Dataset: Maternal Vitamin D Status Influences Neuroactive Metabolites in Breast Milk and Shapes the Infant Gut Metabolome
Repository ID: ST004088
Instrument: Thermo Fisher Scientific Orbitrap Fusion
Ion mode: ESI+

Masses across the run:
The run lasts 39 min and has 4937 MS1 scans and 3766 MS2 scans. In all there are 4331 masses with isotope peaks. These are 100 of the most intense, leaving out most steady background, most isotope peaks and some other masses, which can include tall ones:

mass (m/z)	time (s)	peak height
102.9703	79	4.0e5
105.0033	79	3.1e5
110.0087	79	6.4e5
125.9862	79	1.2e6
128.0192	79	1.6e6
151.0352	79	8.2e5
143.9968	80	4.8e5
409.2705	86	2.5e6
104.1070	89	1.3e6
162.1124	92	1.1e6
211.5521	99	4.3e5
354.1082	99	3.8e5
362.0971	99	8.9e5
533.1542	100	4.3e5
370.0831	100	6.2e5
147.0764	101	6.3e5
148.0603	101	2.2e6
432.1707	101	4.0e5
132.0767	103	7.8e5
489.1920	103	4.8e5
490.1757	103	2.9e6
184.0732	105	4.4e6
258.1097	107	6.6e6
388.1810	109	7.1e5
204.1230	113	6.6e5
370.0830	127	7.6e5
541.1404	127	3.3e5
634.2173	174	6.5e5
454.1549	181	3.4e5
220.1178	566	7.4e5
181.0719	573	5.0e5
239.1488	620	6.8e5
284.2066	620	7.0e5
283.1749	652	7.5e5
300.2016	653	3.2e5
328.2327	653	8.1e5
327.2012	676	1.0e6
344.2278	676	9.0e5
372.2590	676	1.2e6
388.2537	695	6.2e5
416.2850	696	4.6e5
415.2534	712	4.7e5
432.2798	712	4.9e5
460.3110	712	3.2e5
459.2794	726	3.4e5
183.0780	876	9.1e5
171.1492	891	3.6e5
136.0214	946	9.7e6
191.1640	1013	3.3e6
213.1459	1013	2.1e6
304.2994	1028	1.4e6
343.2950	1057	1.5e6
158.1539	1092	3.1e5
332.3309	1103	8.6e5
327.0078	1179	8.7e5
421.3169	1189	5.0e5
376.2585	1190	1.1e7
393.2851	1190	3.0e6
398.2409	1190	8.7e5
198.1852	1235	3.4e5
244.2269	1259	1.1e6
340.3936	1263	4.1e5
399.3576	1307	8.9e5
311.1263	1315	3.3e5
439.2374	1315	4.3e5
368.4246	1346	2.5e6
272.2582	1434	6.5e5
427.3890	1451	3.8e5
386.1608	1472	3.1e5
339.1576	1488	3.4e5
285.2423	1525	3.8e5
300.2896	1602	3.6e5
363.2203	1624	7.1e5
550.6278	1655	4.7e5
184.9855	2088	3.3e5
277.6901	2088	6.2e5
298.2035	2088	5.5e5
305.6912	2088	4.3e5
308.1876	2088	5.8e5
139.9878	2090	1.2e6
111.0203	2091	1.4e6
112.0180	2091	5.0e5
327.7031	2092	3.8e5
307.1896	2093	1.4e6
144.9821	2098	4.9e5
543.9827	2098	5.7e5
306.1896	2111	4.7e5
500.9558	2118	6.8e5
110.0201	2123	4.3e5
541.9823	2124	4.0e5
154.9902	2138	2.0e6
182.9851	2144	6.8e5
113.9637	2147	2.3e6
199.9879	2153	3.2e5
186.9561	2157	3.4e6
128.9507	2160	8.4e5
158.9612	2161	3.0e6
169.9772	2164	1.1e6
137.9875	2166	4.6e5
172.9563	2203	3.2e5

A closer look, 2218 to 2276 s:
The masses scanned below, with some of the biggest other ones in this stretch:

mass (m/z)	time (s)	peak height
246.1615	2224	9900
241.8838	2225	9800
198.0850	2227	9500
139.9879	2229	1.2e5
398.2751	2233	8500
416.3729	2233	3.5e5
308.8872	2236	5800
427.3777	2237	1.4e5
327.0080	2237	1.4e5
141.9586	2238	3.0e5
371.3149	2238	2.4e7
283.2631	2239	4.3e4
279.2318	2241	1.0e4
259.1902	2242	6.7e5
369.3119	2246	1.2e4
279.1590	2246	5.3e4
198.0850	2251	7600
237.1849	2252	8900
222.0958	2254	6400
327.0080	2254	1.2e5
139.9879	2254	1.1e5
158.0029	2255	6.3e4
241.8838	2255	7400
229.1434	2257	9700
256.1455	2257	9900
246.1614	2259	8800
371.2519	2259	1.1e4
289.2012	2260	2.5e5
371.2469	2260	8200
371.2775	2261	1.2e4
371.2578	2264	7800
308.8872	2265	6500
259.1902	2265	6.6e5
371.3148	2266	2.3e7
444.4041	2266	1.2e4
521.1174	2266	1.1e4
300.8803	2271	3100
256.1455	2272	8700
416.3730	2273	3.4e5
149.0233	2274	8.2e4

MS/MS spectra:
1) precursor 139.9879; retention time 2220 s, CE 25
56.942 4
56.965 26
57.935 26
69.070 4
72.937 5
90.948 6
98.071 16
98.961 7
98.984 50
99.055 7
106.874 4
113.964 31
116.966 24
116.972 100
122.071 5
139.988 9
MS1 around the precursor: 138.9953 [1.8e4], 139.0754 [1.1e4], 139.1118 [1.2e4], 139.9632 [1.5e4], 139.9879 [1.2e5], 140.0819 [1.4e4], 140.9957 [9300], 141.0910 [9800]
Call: Reads as inorganic or metal-containing ion.

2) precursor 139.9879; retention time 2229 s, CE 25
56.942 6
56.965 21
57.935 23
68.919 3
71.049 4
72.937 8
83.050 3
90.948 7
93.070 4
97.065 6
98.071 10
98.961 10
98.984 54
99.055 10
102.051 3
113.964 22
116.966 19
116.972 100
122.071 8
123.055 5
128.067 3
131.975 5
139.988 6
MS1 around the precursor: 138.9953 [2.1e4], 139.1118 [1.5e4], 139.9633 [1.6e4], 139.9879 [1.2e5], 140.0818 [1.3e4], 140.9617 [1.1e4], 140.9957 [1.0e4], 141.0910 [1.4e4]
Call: Reads as inorganic or metal-containing ion.

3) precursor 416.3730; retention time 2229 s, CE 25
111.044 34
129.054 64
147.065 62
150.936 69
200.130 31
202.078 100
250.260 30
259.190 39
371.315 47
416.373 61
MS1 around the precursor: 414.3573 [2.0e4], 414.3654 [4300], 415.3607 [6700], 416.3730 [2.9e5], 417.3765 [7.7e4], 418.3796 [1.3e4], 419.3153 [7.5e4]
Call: Tentative composition C24H50NO4+.
Peak assignments:
  416.373 = C24H50NO4+ (precursor)
  371.315 = C22H43O4+ (C2H7N lost)
  259.190 = C14H27O4+
  147.065 = C6H11O4+
  129.054 = C6H9O3+
  111.044 = C6H7O2+

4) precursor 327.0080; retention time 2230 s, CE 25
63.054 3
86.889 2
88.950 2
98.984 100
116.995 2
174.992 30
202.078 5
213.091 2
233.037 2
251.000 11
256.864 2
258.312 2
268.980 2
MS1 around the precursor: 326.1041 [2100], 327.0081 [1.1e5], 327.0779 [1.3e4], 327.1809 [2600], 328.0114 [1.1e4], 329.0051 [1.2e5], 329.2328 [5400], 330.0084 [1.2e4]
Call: Tentative composition C9H19Cl3O4P+. Likely class: Organic phosphoric acids and derivatives.

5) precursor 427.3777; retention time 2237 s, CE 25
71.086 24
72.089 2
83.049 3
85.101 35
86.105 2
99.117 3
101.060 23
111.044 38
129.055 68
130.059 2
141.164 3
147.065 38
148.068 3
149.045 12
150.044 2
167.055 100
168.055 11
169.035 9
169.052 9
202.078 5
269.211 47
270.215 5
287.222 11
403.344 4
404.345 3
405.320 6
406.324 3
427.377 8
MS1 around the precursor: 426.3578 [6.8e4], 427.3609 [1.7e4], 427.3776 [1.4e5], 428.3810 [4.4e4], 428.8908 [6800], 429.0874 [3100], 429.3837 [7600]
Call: C26H51O4+; most likely C26H50O4 as [M+H]+. No structure assigned.
Peak assignments:
  427.377 = C26H51O4+ (precursor)
  287.222 = C16H31O4+
  269.211 = C16H29O3+
  147.065 = C6H11O4+
  129.055 = C6H9O3+
  111.044 = C6H7O2+
  101.060 = C5H9O2+
  85.101 = C6H13+
  71.086 = C5H11+
Candidates for C26H50O4 [M+H]+, with the chance of each:
  bis(8-methylnonyl) hexanedioate, CC(C)CCCCCCCOC(=O)CCCCC(=O)OCCCCCCCC(C)C: 13%
  didecyl hexanedioate, CCCCCCCCCCOC(=O)CCCCC(=O)OCCCCCCCCCC: 5%
  CC(C)CCCC(C)CCOC(=O)CCCCC(=O)OCCC(C)CCCC(C)C (in silico): 4%
  bis(5-methyl-2-propan-2-ylhexyl) hexanedioate, CC(C)CCC(COC(=O)CCCCC(=O)OCC(CCC(C)C)C(C)C)C(C)C: 4%
  bis(2-ethyloctyl) hexanedioate, CCCCCCC(CC)COC(=O)CCCCC(=O)OCC(CC)CCCCCC: 4%
  something else: 70%

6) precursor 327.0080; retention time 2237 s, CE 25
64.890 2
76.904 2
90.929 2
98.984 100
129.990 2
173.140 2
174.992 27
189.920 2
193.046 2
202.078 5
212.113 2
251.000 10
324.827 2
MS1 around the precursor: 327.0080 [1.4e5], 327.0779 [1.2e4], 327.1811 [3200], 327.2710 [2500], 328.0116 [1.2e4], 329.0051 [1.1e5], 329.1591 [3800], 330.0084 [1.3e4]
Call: Tentative composition C9H19Cl3O4P+.
Candidates for C9H18Cl3O4P [M+H]+, with the chance of each:
  Tris(2-chloropropyl) phosphate, CC(Cl)COP(=O)(OCC(C)Cl)OCC(C)Cl: 19%
  Tris(1-chloro-2-propyl)phosphate, CC(CCl)OP(=O)(OC(C)CCl)OC(C)CCl: 17%
  bis(1-chloropropan-2-yl) 2-chloropropyl phosphate, CC(Cl)COP(=O)(OC(C)CCl)OC(C)CCl: 6%
  1-chloropropan-2-yl bis(2-chloropropyl) phosphate, CC(Cl)COP(=O)(OCC(C)Cl)OC(C)CCl: 4%
  Tris(3-chloropropyl) phosphate, O=P(OCCCCl)(OCCCCl)OCCCCl: 4%
  something else: 50%

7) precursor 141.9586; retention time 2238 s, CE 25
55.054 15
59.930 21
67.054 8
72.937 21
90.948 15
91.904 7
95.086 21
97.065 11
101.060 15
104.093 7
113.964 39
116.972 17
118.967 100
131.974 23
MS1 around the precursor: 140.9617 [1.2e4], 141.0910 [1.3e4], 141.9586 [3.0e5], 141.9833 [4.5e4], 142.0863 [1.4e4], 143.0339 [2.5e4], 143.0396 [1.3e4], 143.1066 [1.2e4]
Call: Reads as inorganic or metal-containing ion.

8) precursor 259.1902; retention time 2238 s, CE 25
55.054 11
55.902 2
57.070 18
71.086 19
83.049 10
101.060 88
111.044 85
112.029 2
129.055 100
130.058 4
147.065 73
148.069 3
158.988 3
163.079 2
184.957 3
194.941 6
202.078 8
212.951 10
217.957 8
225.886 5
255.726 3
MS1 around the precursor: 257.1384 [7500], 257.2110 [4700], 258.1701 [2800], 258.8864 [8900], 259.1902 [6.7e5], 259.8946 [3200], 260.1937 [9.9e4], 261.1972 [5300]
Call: Likely Mono(2-ethylhexyl) adipate, CCCCC(CC)COC(=O)CCCCC(=O)O or a close isomer (C14H26O4, [M+H]+).
Peak assignments:
  147.065 = C6H11O4+
  129.055 = C6H9O3+
  111.044 = C6H7O2+
  101.060 = C5H9O2+
  83.049 = C5H7O+
  71.086 = C5H11+
  57.070 = C4H9+
  55.054 = C4H7+
Candidates for C14H26O4 [M+H]+, with the chance of each:
  Mono(2-ethylhexyl) adipate, CCCCC(CC)COC(=O)CCCCC(=O)O: 20%
  Diisobutyl adipate, CC(C)COC(=O)CCCCC(=O)OCC(C)C: 4%
  something else: 76%

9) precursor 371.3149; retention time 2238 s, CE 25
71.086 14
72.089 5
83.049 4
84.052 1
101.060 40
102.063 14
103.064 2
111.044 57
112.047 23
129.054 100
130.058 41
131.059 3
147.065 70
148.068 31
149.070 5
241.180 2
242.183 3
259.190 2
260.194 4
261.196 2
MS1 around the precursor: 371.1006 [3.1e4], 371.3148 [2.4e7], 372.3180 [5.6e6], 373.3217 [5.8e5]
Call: Likely Di(2-ethylhexyl) adipate, CCCCC(CC)COC(=O)CCCCC(=O)OCC(CC)CCCC or a close isomer (C22H42O4, [M+H]+).
Peak assignments:
  147.065 = C6H11O4+
  129.054 = C6H9O3+
  111.044 = C6H7O2+
  101.060 = C5H9O2+
  71.086 = C5H11+
Candidates for C22H42O4 [M+H]+, with the chance of each:
  Di(2-ethylhexyl) adipate, CCCCC(CC)COC(=O)CCCCC(=O)OCC(CC)CCCC: 44%
  something else: 56%

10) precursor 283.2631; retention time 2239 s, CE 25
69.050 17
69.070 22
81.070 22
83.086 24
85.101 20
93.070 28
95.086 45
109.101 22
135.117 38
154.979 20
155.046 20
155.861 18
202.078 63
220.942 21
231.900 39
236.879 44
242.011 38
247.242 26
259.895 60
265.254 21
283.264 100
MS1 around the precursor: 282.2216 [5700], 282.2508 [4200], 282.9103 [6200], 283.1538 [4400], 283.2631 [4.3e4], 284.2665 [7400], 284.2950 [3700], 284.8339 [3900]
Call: Tentative composition C18H35O2+.

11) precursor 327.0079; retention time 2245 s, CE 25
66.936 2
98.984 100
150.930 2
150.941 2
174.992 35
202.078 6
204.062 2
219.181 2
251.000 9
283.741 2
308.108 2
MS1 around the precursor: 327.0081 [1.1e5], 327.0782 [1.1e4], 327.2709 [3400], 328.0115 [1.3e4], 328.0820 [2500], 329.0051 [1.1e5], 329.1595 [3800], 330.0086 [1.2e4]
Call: Tentative composition C9H19Cl3O4P+.
Candidates for C9H18Cl3O4P [M+H]+, with the chance of each:
  Tris(2-chloropropyl) phosphate, CC(Cl)COP(=O)(OCC(C)Cl)OCC(C)Cl: 19%
  Tris(1-chloro-2-propyl)phosphate, CC(CCl)OP(=O)(OC(C)CCl)OC(C)CCl: 17%
  bis(1-chloropropan-2-yl) 2-chloropropyl phosphate, CC(Cl)COP(=O)(OC(C)CCl)OC(C)CCl: 6%
  1-chloropropan-2-yl bis(2-chloropropyl) phosphate, CC(Cl)COP(=O)(OCC(C)Cl)OC(C)CCl: 4%
  Tris(3-chloropropyl) phosphate, O=P(OCCCCl)(OCCCCl)OCCCCl: 4%
  something else: 50%

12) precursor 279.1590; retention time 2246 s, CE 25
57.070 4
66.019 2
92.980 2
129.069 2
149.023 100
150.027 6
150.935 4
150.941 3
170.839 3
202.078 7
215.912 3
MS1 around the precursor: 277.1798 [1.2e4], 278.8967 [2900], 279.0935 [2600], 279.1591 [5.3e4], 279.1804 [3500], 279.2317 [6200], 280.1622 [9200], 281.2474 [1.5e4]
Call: Formula candidates: C16H23O4+, score 0.56. Under C16H23O4+: peaks explained: 149.023 C8H5O3+, 57.070 C4H9+.

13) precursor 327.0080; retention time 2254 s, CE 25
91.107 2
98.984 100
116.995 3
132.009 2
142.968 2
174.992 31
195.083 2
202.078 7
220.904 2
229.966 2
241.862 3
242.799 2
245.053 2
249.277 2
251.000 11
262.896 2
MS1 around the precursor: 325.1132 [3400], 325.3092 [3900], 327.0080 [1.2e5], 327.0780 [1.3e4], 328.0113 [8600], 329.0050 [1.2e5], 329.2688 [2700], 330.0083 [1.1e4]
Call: Tentative composition C9H19Cl3O4P+.
Candidates for C9H18Cl3O4P [M+H]+, with the chance of each:
  Tris(2-chloropropyl) phosphate, CC(Cl)COP(=O)(OCC(C)Cl)OCC(C)Cl: 19%
  Tris(1-chloro-2-propyl)phosphate, CC(CCl)OP(=O)(OC(C)CCl)OC(C)CCl: 17%
  bis(1-chloropropan-2-yl) 2-chloropropyl phosphate, CC(Cl)COP(=O)(OC(C)CCl)OC(C)CCl: 6%
  1-chloropropan-2-yl bis(2-chloropropyl) phosphate, CC(Cl)COP(=O)(OCC(C)Cl)OC(C)CCl: 4%
  Tris(3-chloropropyl) phosphate, O=P(OCCCCl)(OCCCCl)OCCCCl: 4%
  something else: 50%

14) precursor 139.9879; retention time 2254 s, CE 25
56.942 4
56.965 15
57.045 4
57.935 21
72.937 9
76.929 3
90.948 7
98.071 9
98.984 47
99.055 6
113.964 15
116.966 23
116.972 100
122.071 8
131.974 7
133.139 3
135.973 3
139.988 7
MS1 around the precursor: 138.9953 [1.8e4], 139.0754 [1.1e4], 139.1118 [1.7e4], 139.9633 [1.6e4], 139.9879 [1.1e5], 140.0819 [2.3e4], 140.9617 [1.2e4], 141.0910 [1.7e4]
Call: Reads as inorganic or metal-containing ion.

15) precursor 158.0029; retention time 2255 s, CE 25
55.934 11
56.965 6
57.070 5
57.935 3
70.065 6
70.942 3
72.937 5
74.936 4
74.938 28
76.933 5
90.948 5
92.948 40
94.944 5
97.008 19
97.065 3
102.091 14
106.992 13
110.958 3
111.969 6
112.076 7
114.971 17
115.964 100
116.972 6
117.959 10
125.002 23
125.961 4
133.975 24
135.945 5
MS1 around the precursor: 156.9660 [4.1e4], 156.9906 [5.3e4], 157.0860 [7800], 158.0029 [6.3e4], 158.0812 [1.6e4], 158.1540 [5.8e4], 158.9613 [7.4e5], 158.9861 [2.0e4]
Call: Reads as inorganic or metal-containing ion. The spectrum may be mixed.

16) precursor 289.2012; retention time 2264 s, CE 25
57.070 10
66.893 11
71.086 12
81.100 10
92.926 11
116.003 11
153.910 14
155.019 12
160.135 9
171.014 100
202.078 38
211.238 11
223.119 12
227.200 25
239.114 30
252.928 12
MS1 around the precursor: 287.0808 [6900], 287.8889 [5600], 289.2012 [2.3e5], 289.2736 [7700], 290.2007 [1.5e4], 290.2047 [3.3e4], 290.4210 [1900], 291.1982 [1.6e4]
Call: Fragments with one fitting formula: 71.086 C5H11+, 57.070 C4H9+.

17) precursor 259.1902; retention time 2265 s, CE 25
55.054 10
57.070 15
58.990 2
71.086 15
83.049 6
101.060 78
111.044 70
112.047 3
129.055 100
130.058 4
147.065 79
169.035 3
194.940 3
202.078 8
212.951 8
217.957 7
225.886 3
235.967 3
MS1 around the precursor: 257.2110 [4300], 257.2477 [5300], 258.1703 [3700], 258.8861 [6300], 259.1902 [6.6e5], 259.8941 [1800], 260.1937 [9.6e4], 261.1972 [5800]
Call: Likely Mono(2-ethylhexyl) adipate, CCCCC(CC)COC(=O)CCCCC(=O)O or a close isomer (C14H26O4, [M+H]+).
Peak assignments:
  147.065 = C6H11O4+
  129.055 = C6H9O3+
  111.044 = C6H7O2+
  101.060 = C5H9O2+
  83.049 = C5H7O+
  71.086 = C5H11+
  57.070 = C4H9+
  55.054 = C4H7+
Candidates for C14H26O4 [M+H]+, with the chance of each:
  Mono(2-ethylhexyl) adipate, CCCCC(CC)COC(=O)CCCCC(=O)O: 20%
  Diisobutyl adipate, CC(C)COC(=O)CCCCC(=O)OCC(C)C: 4%
  something else: 76%

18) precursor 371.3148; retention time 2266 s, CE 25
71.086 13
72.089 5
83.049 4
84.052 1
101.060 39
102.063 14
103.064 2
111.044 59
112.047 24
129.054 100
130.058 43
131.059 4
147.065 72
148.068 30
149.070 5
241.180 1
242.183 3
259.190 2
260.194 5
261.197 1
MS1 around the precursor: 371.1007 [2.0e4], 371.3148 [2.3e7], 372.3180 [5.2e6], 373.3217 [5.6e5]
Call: Likely Di(2-ethylhexyl) adipate, CCCCC(CC)COC(=O)CCCCC(=O)OCC(CC)CCCC or a close isomer (C22H42O4, [M+H]+). Likely class: Fatty Acyls.
Peak assignments:
  147.065 = C6H11O4+
  129.054 = C6H9O3+
  111.044 = C6H7O2+
  101.060 = C5H9O2+
  71.086 = C5H11+
Candidates for C22H42O4 [M+H]+, with the chance of each:
  Di(2-ethylhexyl) adipate, CCCCC(CC)COC(=O)CCCCC(=O)OCC(CC)CCCC: 44%
  something else: 56%

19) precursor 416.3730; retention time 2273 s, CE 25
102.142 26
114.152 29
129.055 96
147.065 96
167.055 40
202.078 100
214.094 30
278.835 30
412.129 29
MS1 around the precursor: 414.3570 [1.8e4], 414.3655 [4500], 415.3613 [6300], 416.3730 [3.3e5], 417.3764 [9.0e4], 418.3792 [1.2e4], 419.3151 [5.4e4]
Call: Tentative composition C24H50NO4+.

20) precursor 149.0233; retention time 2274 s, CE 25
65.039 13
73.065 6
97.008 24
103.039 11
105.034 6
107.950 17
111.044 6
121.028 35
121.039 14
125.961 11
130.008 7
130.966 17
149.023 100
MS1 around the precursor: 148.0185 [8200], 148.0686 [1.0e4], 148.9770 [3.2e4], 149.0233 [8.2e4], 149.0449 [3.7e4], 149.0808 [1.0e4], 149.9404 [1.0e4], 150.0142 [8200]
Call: The ion is C8H5O3+. The spectrum may be mixed.

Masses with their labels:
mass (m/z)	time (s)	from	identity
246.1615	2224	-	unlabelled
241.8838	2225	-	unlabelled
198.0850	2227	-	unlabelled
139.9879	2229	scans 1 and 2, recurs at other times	probably an inorganic or metal-containing ion (perhaps background, or a peak's tail)
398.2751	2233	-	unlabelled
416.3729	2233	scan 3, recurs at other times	tentatively C24H50NO4+ (perhaps background, or a peak's tail)
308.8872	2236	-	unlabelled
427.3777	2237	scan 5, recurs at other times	probably C26H50O4 [M+H]+ (perhaps background, or a peak's tail)
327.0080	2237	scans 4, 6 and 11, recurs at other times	tentatively C9H19Cl3O4P+ (perhaps background, or a peak's tail)
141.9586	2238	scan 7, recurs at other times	probably an inorganic or metal-containing ion (perhaps background, or a peak's tail)
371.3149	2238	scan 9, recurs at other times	likely Di(2-ethylhexyl) adipate or an isomer, C22H42O4 [M+H]+, usually a lab contaminant (perhaps background, or a peak's tail)
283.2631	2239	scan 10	tentatively C18H35O2+
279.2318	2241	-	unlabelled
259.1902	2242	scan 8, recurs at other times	likely Mono(2-ethylhexyl) adipate or an isomer, C14H26O4 [M+H]+, usually a lab contaminant (perhaps background, or a peak's tail)
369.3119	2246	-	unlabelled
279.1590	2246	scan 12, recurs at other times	unlabelled (perhaps background, or a peak's tail)
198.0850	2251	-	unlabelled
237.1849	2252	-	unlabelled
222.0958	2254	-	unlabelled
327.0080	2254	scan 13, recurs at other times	tentatively C9H19Cl3O4P+ (perhaps background, or a peak's tail)
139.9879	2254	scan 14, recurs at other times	probably an inorganic or metal-containing ion (perhaps background, or a peak's tail)
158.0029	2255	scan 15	probably an inorganic or metal-containing ion
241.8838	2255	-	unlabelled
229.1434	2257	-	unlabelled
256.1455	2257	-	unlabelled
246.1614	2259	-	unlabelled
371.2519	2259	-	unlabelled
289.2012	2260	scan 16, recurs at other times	unlabelled (perhaps background, or a peak's tail)
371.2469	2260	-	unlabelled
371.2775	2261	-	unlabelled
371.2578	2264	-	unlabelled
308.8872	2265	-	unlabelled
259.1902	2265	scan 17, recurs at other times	likely Mono(2-ethylhexyl) adipate or an isomer, C14H26O4 [M+H]+, usually a lab contaminant (perhaps background, or a peak's tail)
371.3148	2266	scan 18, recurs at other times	likely Di(2-ethylhexyl) adipate or an isomer, C22H42O4 [M+H]+, usually a lab contaminant (perhaps background, or a peak's tail)
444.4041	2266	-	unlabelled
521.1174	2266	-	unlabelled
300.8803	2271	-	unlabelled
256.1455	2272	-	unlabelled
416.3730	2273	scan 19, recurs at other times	tentatively C24H50NO4+ (perhaps background, or a peak's tail)
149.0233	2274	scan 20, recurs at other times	probably C8H5O3+ (the spectrum may be mixed) (perhaps background, or a peak's tail)